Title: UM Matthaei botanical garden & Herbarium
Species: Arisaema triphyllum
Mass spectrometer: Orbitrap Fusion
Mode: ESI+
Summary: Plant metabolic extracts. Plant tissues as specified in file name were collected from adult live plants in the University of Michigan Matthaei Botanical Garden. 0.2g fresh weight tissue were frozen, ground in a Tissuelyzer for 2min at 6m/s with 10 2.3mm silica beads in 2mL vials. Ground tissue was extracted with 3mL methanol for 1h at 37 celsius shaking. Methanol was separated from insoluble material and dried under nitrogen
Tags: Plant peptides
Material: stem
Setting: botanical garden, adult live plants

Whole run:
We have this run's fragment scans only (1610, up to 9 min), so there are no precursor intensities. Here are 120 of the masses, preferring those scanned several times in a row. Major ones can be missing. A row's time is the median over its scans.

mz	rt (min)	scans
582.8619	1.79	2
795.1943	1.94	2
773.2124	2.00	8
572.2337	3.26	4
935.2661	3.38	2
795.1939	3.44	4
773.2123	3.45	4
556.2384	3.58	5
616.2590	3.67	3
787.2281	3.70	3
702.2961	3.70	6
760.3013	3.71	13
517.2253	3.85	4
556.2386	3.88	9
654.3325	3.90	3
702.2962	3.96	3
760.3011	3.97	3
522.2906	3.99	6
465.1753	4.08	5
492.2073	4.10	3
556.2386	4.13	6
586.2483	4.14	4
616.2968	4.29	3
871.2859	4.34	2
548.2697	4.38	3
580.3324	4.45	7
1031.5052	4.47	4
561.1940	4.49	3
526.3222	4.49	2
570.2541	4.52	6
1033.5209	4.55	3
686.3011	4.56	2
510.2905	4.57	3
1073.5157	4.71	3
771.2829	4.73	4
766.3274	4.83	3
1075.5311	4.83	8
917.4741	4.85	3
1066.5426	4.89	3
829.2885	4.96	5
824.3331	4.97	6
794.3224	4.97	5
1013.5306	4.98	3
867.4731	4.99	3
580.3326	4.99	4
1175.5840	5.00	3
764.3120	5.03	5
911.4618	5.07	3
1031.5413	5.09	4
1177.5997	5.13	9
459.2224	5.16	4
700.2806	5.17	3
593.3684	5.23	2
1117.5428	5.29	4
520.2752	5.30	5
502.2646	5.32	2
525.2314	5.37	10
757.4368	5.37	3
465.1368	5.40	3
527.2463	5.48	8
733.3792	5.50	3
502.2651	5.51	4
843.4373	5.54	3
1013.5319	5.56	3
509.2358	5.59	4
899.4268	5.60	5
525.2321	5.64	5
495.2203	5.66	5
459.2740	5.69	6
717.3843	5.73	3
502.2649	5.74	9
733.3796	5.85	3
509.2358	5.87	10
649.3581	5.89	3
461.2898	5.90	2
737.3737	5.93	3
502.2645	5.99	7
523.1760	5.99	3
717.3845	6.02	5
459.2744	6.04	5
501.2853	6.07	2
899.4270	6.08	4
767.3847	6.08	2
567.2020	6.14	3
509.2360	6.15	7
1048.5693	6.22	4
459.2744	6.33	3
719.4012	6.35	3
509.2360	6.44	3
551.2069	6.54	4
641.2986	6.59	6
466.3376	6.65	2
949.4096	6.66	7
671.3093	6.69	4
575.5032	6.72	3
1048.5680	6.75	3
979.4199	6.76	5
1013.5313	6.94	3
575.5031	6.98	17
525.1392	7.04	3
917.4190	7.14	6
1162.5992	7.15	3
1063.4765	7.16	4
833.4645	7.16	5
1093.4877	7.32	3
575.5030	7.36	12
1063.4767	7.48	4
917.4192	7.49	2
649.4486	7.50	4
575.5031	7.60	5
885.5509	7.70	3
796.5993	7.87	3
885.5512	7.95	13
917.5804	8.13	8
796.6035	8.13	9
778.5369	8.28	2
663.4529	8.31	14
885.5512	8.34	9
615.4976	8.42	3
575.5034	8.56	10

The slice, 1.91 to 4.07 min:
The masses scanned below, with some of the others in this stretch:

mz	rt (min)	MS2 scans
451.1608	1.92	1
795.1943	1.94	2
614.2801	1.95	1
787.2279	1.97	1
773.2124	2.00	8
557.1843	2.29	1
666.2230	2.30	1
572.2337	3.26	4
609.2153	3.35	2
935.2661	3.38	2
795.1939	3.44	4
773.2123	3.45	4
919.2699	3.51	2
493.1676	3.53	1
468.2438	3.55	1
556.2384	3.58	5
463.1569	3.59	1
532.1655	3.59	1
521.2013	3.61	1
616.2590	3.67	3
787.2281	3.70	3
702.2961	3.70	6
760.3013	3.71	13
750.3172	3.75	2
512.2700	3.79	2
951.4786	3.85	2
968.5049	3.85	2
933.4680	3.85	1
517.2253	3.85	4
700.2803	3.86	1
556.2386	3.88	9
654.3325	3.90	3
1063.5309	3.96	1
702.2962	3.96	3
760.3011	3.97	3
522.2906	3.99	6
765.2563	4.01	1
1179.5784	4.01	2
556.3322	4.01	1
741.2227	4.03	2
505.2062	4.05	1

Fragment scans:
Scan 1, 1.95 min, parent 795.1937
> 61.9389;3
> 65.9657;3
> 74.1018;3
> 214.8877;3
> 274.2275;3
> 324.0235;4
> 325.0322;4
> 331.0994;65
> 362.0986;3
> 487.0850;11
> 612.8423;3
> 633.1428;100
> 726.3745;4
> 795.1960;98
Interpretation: Ion C33H40NaO21+, likely [M+Na]+ of C33H40O21; structure open. Confidence 0.99. Class: Flavonoids.
Possible structures for C33H40O21 [M+Na]+ (probability): quercetin 3-rutinoside-7-galactoside, CC1OC(OCC2OC(Oc3c(-c4ccc(O)c(O)c4)oc4cc(OC5OC(CO)C(O)C(O)C5O)cc(O)c4c3=O)C(O)C(O)C2O)C(O)C(O)C1O (0.15) | CC1OC(Oc2cc(O)c3c(=O)c(OC4OC(CO)C(O)C(O)C4O)c(-c4ccc(O)c(O)c4)oc3c2)C(O)C(O)C1OC1OC(CO)C(O)C(O)C1O (0.06) | something else (0.79)
Peak formulas, by exact mass: 325.0322 = C15H10NaO7+ | 331.0994 = C12H20NaO9+ | 487.0850 = C21H20NaO12+ | 633.1428 = C27H30NaO16+ | 795.1960 = C33H40NaO21+ precursor

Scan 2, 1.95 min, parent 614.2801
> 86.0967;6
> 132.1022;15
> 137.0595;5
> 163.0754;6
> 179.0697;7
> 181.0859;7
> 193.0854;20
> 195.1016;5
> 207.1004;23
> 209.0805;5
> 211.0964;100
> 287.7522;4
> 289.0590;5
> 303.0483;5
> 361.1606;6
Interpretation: Ion C29H44NO13+, likely [M+NH4]+ of C29H40O13; structure open. Confidence 0.72.
Peak formulas, by exact mass: 137.0595 = C8H9O2+ | 163.0754 = C10H11O2+ | 179.0697 = C10H11O3+ | 181.0859 = C10H13O3+ | 193.0854 = C11H13O3+ | 195.1016 = C11H15O3+ | 209.0805 = C11H13O4+ | 211.0964 = C11H15O4+

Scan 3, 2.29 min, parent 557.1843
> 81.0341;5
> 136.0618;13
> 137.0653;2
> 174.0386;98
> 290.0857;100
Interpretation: Ion formula probably C25H33O14+. This ion alone may not settle the call.

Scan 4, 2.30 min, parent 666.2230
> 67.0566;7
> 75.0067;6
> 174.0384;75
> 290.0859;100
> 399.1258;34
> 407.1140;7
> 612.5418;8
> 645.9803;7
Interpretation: Ion formula probably C25H41NNaO18+. This ion alone may not settle the call. Confidence 0.54.
Peak formulas, by exact mass: 75.0067 = C2H3O3+ | 290.0859 = C11H16NO8+ | 399.1258 = C16H24NaO10+

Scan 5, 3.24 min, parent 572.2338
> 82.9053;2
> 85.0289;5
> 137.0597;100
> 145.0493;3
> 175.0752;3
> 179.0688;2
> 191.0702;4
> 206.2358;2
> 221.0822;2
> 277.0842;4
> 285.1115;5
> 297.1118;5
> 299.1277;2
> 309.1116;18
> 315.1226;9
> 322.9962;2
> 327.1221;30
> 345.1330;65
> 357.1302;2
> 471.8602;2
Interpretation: Ion C26H38NO13+, likely [M+NH4]+ of C26H34O13; structure open. Confidence 0.99.
Possible structures for C26H34O13 [M+NH4]+ (probability): COc1cc(C2OCC(O)(Cc3ccc(OC4OC(CO)C(O)C(O)C4O)c(OC)c3)C2(O)CO)ccc1O (0.06) | COc1cc(CC2(O)COC(c3ccc(OC4OC(CO)C(O)C(O)C4O)c(OC)c3)C2(O)CO)ccc1O (0.04) | something else (0.90)
Peak formulas, by exact mass: 85.0289 = C4H5O2+ | 137.0597 = C8H9O2+ | 285.1115 = C17H17O4+ | 297.1118 = C18H17O4+ | 309.1116 = C19H17O4+ | 315.1226 = C18H19O5+ | 345.1330 = C19H21O6+

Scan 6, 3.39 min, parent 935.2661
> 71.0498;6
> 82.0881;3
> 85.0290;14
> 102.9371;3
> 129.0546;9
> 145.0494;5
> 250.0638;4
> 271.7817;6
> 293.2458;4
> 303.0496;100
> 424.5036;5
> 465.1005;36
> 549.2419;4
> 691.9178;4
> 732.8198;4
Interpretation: Ion C39H51O26+, likely [M+H]+ of C39H50O26; structure open. Confidence 0.97.
Possible structures for C39H50O26 [M+H]+ (probability): CC1OC(OCC2OC(Oc3c(-c4ccc(O)c(O)c4)oc4cc(OC5OC(CO)C(O)C(O)C5O)cc(O)c4c3=O)C(OC3OC(CO)C(O)C(O)C3O)C(O)C2O)C(O)C(O)C1O (in silico) (0.06) | CC1OC(OCC2OC(Oc3c(-c4ccc(O)c(O)c4)oc4cc(OC5OC(CO)C(O)C(O)C5OC5OC(CO)C(O)C(O)C5O)cc(O)c4c3=O)C(O)C(O)C2O)C(O)C(O)C1O (0.05) | CC1OC(OCC2OC(OC3C(OC4C(Oc5c(-c6ccc(O)c(O)c6)oc6cc(O)cc(O)c6c5=O)OC(CO)C(O)C4O)OC(CO)C(O)C3O)C(O)C(O)C2O)C(O)C(O)C1O (0.04) | CC1OC(Oc2c(-c3ccc(O)c(O)c3)oc3cc(OC4OC(COC5OC(CO)C(O)C(O)C5O)C(O)C(O)C4O)cc(O)c3c2=O)C(O)C(O)C1OC1OC(CO)C(O)C(O)C1O (0.04) | something else (0.81)
Peak formulas, by exact mass: 71.0498 = C4H7O+ | 85.0290 = C4H5O2+ | 129.0546 = C6H9O3+ | 145.0494 = C6H9O4+ | 303.0496 = C15H11O7+

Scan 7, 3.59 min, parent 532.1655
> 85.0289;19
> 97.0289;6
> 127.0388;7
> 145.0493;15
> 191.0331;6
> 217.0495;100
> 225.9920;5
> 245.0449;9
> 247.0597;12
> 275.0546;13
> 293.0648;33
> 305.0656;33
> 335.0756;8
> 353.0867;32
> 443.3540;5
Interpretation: Ion C22H30NO14+, likely [M+NH4]+ of C22H26O14; structure open. Confidence 0.97.
Peak formulas, by exact mass: 85.0289 = C4H5O2+ | 97.0289 = C5H5O2+ | 127.0388 = C6H7O3+ | 145.0493 = C6H9O4+ | 191.0331 = C10H7O4+ | 217.0495 = C12H9O4+ | 245.0449 = C13H9O5+ | 247.0597 = C13H11O5+ | 275.0546 = C14H11O6+ | 293.0648 = C14H13O7+ | 305.0656 = C15H13O7+ | 335.0756 = C16H15O8+ | 353.0867 = C16H17O9+

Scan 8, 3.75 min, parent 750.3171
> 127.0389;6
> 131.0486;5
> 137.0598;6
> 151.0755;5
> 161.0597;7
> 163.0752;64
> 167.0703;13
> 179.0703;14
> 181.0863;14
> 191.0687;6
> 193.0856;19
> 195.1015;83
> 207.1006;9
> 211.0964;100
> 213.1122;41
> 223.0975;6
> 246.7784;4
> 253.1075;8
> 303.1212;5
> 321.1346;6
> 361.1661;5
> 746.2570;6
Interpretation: Ion C33H52NO18+, likely [M+NH4]+ of C33H48O18; structure open. Confidence 0.97.
Peak formulas, by exact mass: 127.0389 = C6H7O3+ | 131.0486 = C9H7O+ | 137.0598 = C8H9O2+ | 151.0755 = C9H11O2+ | 161.0597 = C10H9O2+ | 163.0752 = C10H11O2+ | 167.0703 = C9H11O3+ | 179.0703 = C10H11O3+ | 181.0863 = C10H13O3+ | 193.0856 = C11H13O3+ | 195.1015 = C11H15O3+ | 207.1006 = C12H15O3+ | 211.0964 = C11H15O4+ | 213.1122 = C11H17O4+ | 253.1075 = C13H17O5+

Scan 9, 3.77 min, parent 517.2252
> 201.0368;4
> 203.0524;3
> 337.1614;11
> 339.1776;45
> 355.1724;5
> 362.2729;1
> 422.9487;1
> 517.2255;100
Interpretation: Ion C22H38NaO12+, likely [M+Na]+ of C22H38O12; structure open. Confidence 0.98.
Possible structures for C22H38O12 [M+Na]+ (probability): C=CC(C)(CCC=C(C)COC1OC(CO)C(O)C(O)C1O)OC1OC(CO)C(O)C(O)C1O (in silico) (0.15) | CC(=CCOC1OC(CO)C(O)C(O)C1O)CCC=C(C)COC1OC(CO)C(O)C(O)C1O (0.13) | something else (0.72)
Peak formulas, by exact mass: 201.0368 = C6H10NaO6+ | 203.0524 = C6H12NaO6+ | 337.1614 = C16H26NaO6+ | 339.1776 = C16H28NaO6+ | 355.1724 = C16H28NaO7+ | 517.2255 = C22H38NaO12+ precursor

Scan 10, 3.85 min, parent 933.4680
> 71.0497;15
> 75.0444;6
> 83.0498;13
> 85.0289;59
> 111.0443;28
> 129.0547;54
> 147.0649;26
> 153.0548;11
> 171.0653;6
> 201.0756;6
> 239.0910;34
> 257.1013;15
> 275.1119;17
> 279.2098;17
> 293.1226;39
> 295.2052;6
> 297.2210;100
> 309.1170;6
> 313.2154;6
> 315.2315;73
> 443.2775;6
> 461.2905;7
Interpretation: Ion formula probably C45H73O20+. Confidence 0.87.
Peak formulas, by exact mass: 71.0497 = C4H7O+ | 75.0444 = C3H7O2+ | 83.0498 = C5H7O+ | 85.0289 = C4H5O2+ | 111.0443 = C6H7O2+ | 129.0547 = C6H9O3+ | 147.0649 = C6H11O4+ | 153.0548 = C8H9O3+ | 171.0653 = C8H11O4+ | 201.0756 = C9H13O5+ | 239.0910 = C12H15O5+ | 257.1013 = C12H17O6+ | 275.1119 = C12H19O7+ | 279.2098 = C21H27+ | 293.1226 = C12H21O8+ | 295.2052 = C21H27O+ | 297.2210 = C21H29O+ | 309.1170 = C12H21O9+ | 313.2154 = C21H29O2+ | 315.2315 = C21H31O2+ | 443.2775 = C27H39O5+ | 461.2905 = C27H41O6+

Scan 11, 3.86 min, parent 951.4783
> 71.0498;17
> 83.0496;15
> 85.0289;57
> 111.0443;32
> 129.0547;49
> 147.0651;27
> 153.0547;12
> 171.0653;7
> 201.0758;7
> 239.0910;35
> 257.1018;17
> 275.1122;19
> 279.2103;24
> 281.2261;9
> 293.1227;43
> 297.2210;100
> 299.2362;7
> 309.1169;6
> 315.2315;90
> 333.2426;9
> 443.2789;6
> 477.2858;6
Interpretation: Tentatively CC(O)C1C(OC2OC(CO)C(O)C(O)C2O)CC2C3CC=C4CC(OC5OC(COC6OC(C)C(OC7OC(C)C(O)C(O)C7O)C(O)C6O)C(O)C(O)C5O)CCC4(C)C3CCC21C or a related isomer (C45H74O21, [M+H]+). Confidence 0.50. Class: Steroids and steroid derivatives.
Peak formulas, by exact mass: 71.0498 = C4H7O+ | 83.0496 = C5H7O+ | 85.0289 = C4H5O2+ | 111.0443 = C6H7O2+ | 129.0547 = C6H9O3+ | 147.0651 = C6H11O4+ | 153.0547 = C8H9O3+ | 171.0653 = C8H11O4+ | 201.0758 = C9H13O5+ | 239.0910 = C12H15O5+ | 257.1018 = C12H17O6+ | 275.1122 = C12H19O7+ | 279.2103 = C21H27+ | 281.2261 = C21H29+ | 293.1227 = C12H21O8+ | 297.2210 = C21H29O+ | 299.2362 = C21H31O+ | 309.1169 = C12H21O9+ | 315.2315 = C21H31O2+ | 333.2426 = C21H33O3+ | 443.2789 = C27H39O5+ | 477.2858 = C27H41O7+

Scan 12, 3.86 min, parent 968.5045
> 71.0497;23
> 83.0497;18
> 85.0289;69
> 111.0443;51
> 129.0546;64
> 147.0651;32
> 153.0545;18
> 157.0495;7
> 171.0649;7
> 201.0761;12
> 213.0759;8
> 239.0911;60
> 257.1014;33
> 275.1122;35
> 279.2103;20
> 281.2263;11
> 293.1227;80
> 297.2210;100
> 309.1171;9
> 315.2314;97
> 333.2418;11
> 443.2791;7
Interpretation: Elutes with scan 11, and the two masses fit one molecule, C45H74O21, as [M+H]+ there and [M+NH4]+ here. The ion is then C45H78NO21+.
Peak formulas, by exact mass: 71.0497 = C4H7O+ | 83.0497 = C5H7O+ | 85.0289 = C4H5O2+ | 111.0443 = C6H7O2+ | 129.0546 = C6H9O3+ | 147.0651 = C6H11O4+ | 153.0545 = C8H9O3+ | 157.0495 = C7H9O4+ | 171.0649 = C8H11O4+ | 201.0761 = C9H13O5+ | 213.0759 = C10H13O5+ | 239.0911 = C12H15O5+ | 257.1014 = C12H17O6+ | 275.1122 = C12H19O7+ | 279.2103 = C21H27+ | 281.2263 = C21H29+ | 293.1227 = C12H21O8+ | 297.2210 = C21H29O+ | 309.1171 = C12H21O9+ | 315.2314 = C21H31O2+ | 333.2418 = C21H33O3+ | 443.2791 = C27H39O5+

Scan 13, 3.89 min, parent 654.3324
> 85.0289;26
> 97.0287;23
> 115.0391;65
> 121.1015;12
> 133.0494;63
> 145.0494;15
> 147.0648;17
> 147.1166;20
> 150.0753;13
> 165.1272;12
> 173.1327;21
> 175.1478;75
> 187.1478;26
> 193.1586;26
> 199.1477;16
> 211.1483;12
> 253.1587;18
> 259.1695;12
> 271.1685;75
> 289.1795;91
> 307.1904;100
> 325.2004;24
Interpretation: Ion C29H52NO15+, likely [M+NH4]+ of C29H48O15; structure open. Confidence 0.97.
Peak formulas, by exact mass: 85.0289 = C4H5O2+ | 97.0287 = C5H5O2+ | 115.0391 = C5H7O3+ | 121.1015 = C9H13+ | 133.0494 = C5H9O4+ | 145.0494 = C6H9O4+ | 147.0648 = C6H11O4+ | 147.1166 = C11H15+ | 150.0753 = C5H12NO4+ | 165.1272 = C11H17O+ | 173.1327 = C13H17+ | 175.1478 = C13H19+ | 187.1478 = C14H19+ | 193.1586 = C13H21O+ | 199.1477 = C15H19+ | 211.1483 = C16H19+ | 253.1587 = C18H21O+ | 259.1695 = C17H23O2+ | 271.1685 = C18H23O2+ | 289.1795 = C18H25O3+ | 307.1904 = C18H27O4+ | 325.2004 = C18H29O5+

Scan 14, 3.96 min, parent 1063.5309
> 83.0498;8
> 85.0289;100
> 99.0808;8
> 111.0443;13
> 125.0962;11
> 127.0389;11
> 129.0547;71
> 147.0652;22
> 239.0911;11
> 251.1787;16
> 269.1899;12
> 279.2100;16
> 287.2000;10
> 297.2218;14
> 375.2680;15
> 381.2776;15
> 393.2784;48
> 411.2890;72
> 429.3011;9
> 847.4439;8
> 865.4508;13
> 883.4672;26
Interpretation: Ion formula C51H83O23+; adduct and structure open. Confidence 1.00.
Peak formulas, by exact mass: 83.0498 = C5H7O+ | 85.0289 = C4H5O2+ | 99.0808 = C6H11O+ | 111.0443 = C6H7O2+ | 125.0962 = C8H13O+ | 127.0389 = C6H7O3+ | 129.0547 = C6H9O3+ | 147.0652 = C6H11O4+ | 239.0911 = C12H15O5+ | 251.1787 = C19H23+ | 269.1899 = C19H25O+ | 279.2100 = C21H27+ | 287.2000 = C19H27O2+ | 297.2218 = C21H29O+ | 375.2680 = C27H35O+ | 381.2776 = C26H37O2+ | 393.2784 = C27H37O2+ | 411.2890 = C27H39O3+ | 429.3011 = C27H41O4+ | 883.4672 = C45H71O17+

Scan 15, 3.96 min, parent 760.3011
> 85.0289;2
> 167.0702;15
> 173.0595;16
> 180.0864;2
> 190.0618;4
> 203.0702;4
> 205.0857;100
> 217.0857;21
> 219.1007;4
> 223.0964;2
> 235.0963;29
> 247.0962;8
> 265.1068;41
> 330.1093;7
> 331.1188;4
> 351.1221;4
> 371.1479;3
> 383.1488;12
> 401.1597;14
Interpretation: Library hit: Eleutheroside E; C34H46O18; [M+NH4]+; COc1cc(C2OCC3C(c4cc(OC)c(OC5OC(CO)C(O)C(O)C5O)c(OC)c4)OCC23)cc(OC)c1OC1OC(CO)C(O)C(O)C1O. Isomers are not excluded.
Peak formulas, by exact mass: 167.0702 = C9H11O3+ | 173.0595 = C11H9O2+ | 203.0702 = C12H11O3+ | 205.0857 = C12H13O3+ | 217.0857 = C13H13O3+ | 219.1007 = C13H15O3+ | 235.0963 = C13H15O4+ | 247.0962 = C14H15O4+ | 265.1068 = C14H17O5+ | 351.1221 = C21H19O5+ | 371.1479 = C21H23O6+ | 383.1488 = C22H23O6+ | 401.1597 = C22H25O7+

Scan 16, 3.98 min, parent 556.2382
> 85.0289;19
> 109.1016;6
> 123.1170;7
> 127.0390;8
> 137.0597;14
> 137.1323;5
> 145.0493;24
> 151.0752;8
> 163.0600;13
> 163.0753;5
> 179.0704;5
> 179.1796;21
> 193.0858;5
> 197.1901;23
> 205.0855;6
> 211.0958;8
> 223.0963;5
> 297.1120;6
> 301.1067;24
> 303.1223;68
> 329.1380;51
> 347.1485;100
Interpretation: Ion C26H38NO12+, likely [M+NH4]+ of C26H34O12; structure open. Confidence 0.96.
Possible structures for C26H34O12 [M+NH4]+ (probability): COc1cc(C2Oc3c(cc(CCCO)c(O)c3OC)C2COC2OC(CO)C(O)C(O)C2O)ccc1O (in silico) (0.11) | something else (0.89)
Peak formulas, by exact mass: 85.0289 = C4H5O2+ | 109.1016 = C8H13+ | 123.1170 = C9H15+ | 127.0390 = C6H7O3+ | 137.0597 = C8H9O2+ | 137.1323 = C10H17+ | 145.0493 = C6H9O4+ | 151.0752 = C9H11O2+ | 163.0600 = C6H11O5+ | 163.0753 = C10H11O2+ | 179.0704 = C10H11O3+ | 179.1796 = C13H23+ | 193.0858 = C11H13O3+ | 197.1901 = C13H25O+ | 205.0855 = C12H13O3+ | 211.0958 = C11H15O4+ | 223.0963 = C12H15O4+ | 297.1120 = C18H17O4+ | 301.1067 = C17H17O5+ | 303.1223 = C17H19O5+ | 329.1380 = C19H21O5+ | 347.1485 = C19H23O6+

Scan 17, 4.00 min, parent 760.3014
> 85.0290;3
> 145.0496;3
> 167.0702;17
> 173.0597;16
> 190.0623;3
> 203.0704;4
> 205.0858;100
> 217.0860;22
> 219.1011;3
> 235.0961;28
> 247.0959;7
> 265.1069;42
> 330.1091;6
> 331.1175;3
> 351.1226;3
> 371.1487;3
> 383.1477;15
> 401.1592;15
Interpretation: [M+NH4]+ of Eleutheroside E (C34H46O18); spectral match. OC1C(Oc2c(OC)cc(C3OCC4C(c5cc(OC)c(OC6OC(CO)C(O)C(O)C6O)c(OC)c5)OCC34)cc2OC)OC(CO)C(O)C1O A positional isomer or stereoisomer could give the same spectrum.
Peak formulas, by exact mass: 167.0702 = C9H11O3+ | 173.0597 = C11H9O2+ | 203.0704 = C12H11O3+ | 205.0858 = C12H13O3+ | 217.0860 = C13H13O3+ | 219.1011 = C13H15O3+ | 235.0961 = C13H15O4+ | 247.0959 = C14H15O4+ | 265.1069 = C14H17O5+ | 331.1175 = C18H19O6+ | 351.1226 = C21H19O5+ | 371.1487 = C21H23O6+ | 383.1477 = C22H23O6+ | 401.1592 = C22H25O7+

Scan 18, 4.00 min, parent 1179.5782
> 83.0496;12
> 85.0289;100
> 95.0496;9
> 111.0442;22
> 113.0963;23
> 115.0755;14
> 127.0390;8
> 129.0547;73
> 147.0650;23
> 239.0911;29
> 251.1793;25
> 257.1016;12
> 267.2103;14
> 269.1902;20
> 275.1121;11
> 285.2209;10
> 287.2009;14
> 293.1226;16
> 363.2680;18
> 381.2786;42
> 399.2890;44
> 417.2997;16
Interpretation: Ion formula C56H91O26+; adduct and structure open. Confidence 1.00.
Peak formulas, by exact mass: 83.0496 = C5H7O+ | 85.0289 = C4H5O2+ | 95.0496 = C6H7O+ | 111.0442 = C6H7O2+ | 113.0963 = C7H13O+ | 115.0755 = C6H11O2+ | 127.0390 = C6H7O3+ | 129.0547 = C6H9O3+ | 147.0650 = C6H11O4+ | 239.0911 = C12H15O5+ | 251.1793 = C19H23+ | 257.1016 = C12H17O6+ | 267.2103 = C20H27+ | 269.1902 = C19H25O+ | 275.1121 = C12H19O7+ | 285.2209 = C20H29O+ | 287.2009 = C19H27O2+ | 293.1226 = C12H21O8+ | 363.2680 = C26H35O+ | 381.2786 = C26H37O2+ | 399.2890 = C26H39O3+ | 417.2997 = C26H41O4+

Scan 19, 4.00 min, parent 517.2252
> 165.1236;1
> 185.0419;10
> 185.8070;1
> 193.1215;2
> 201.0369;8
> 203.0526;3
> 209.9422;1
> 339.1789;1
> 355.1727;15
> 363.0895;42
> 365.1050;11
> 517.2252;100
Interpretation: Ion C22H38NaO12+, likely [M+Na]+ of C22H38O12; structure open. Confidence 0.94.
Peak formulas, by exact mass: 185.0419 = C6H10NaO5+ | 193.1215 = C12H17O2+ | 201.0369 = C6H10NaO6+ | 203.0526 = C6H12NaO6+ | 355.1727 = C16H28NaO7+ | 363.0895 = C12H20NaO11+ | 365.1050 = C12H22NaO11+ | 517.2252 = C22H38NaO12+ precursor

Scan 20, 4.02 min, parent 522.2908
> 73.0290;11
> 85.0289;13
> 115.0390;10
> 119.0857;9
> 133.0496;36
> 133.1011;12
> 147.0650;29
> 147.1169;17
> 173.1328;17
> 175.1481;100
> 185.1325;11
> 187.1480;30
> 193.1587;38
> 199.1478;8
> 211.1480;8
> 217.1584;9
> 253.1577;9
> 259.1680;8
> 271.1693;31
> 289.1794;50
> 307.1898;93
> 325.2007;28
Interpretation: Ion C24H44NO11+, likely [M+NH4]+ of C24H40O11; structure open. Confidence 0.98.
Peak formulas, by exact mass: 73.0290 = C3H5O2+ | 85.0289 = C4H5O2+ | 115.0390 = C5H7O3+ | 119.0857 = C9H11+ | 133.0496 = C5H9O4+ | 133.1011 = C10H13+ | 147.0650 = C6H11O4+ | 147.1169 = C11H15+ | 173.1328 = C13H17+ | 175.1481 = C13H19+ | 185.1325 = C14H17+ | 187.1480 = C14H19+ | 193.1587 = C13H21O+ | 199.1478 = C15H19+ | 211.1480 = C16H19+ | 217.1584 = C15H21O+ | 253.1577 = C18H21O+ | 271.1693 = C18H23O2+ | 325.2007 = C18H29O5+

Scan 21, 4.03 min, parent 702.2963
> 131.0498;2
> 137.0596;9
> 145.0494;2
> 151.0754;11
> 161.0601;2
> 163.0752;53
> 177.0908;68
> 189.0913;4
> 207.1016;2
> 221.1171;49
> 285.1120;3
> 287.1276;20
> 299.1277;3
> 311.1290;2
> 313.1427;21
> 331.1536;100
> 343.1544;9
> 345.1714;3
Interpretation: Ion C32H48NO16+, likely [M+NH4]+ of C32H44O16; structure open. Confidence 0.99.
Peak formulas, by exact mass: 137.0596 = C8H9O2+ | 151.0754 = C9H11O2+ | 163.0752 = C10H11O2+ | 177.0908 = C11H13O2+ | 221.1171 = C13H17O3+ | 287.1276 = C17H19O4+ | 313.1427 = C19H21O4+ | 331.1536 = C19H23O5+ | 343.1544 = C20H23O5+

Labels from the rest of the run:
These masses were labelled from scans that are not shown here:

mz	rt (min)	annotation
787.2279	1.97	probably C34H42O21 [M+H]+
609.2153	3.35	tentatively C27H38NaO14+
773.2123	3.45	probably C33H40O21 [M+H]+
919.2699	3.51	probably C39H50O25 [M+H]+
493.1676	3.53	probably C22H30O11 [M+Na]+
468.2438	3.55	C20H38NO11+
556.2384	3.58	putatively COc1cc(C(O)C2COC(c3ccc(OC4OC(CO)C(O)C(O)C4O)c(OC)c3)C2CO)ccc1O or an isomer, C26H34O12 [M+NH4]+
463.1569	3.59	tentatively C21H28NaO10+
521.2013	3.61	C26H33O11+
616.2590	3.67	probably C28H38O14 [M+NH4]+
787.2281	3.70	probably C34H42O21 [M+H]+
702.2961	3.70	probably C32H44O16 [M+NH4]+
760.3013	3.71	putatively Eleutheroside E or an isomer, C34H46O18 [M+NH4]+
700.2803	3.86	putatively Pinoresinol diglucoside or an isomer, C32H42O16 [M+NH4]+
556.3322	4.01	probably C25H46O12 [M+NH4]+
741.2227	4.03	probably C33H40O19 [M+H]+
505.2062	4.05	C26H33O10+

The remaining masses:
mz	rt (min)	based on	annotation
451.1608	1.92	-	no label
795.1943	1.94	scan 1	probably C33H40O21 [M+Na]+
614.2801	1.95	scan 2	probably C29H40O13 [M+NH4]+
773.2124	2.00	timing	probably [M+H]+ of the molecule that gives 795.1943 (C33H40O21)
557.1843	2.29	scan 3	tentatively C25H33O14+
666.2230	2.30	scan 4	tentatively C25H41NNaO18+
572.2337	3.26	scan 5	probably C26H34O13 [M+NH4]+
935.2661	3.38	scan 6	probably C39H50O26 [M+H]+
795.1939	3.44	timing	probably [M+Na]+ of the molecule that gives 773.2123 (C33H40O21)
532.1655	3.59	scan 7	probably C22H26O14 [M+NH4]+
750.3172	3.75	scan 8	probably C33H48O18 [M+NH4]+
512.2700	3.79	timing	probably [M+NH4]+ of the molecule that gives 517.2253 (C22H38O12)
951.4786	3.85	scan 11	tentatively CC(O)C1C(OC2OC(CO)C(O)C(O)C2O)CC2C3CC=C4CC(OC5OC(COC6OC(C)C(OC7OC(C)C(O)C(O)C7O)C(O)C6O)C(O)C(O)C5O)CCC4(C)C3CCC21C or an isomer, C45H74O21 [M+H]+
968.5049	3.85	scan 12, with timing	probably [M+NH4]+ of the molecule that gives 951.4786 (C45H74O21)
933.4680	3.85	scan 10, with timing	probably [M+H-H2O]+ of the molecule that gives 951.4786 (C45H74O21)
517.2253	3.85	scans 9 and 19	probably C22H38O12 [M+Na]+
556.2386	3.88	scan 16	probably C26H34O12 [M+NH4]+
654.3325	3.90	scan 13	probably C29H48O15 [M+NH4]+
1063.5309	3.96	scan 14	C51H83O23+
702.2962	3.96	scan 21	probably C32H44O16 [M+NH4]+
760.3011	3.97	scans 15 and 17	putatively Eleutheroside E or an isomer, C34H46O18 [M+NH4]+
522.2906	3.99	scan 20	probably C24H40O11 [M+NH4]+
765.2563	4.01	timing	probably [M+Na]+ of the molecule that gives 760.3011 (putatively Eleutheroside E or an isomer)
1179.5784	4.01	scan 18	C56H91O26+

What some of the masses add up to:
- At 1.94 min, 2 masses probably come from one molecule, C33H40O21: 795.1943 [M+Na]+ and 773.2124 [M+H]+.
- At 3.45 min, 2 masses probably come from one molecule, C33H40O21: 773.2123 [M+H]+ and 795.1939 [M+Na]+.
- At 3.85 min, 3 masses probably come from one molecule, tentatively CC(O)C1C(OC2OC(CO)C(O)C(O)C2O)CC2C3CC=C4CC(OC5OC(COC6OC(C)C(OC7OC(C)C(O)C(O)C7O)C(O)C6O)C(O)C(O)C5O)CCC4(C)C3CCC21C or an isomer (C45H74O21): 951.4786 [M+H]+, 968.5049 [M+NH4]+ and 933.4680 [M+H-H2O]+.
- At 3.85 min, 2 masses probably come from one molecule, C22H38O12: 517.2253 [M+Na]+ and 512.2700 [M+NH4]+.
- At 3.97 min, 2 masses probably come from one molecule, putatively Eleutheroside E or an isomer (C34H46O18): 760.3011 [M+NH4]+ and 765.2563 [M+Na]+.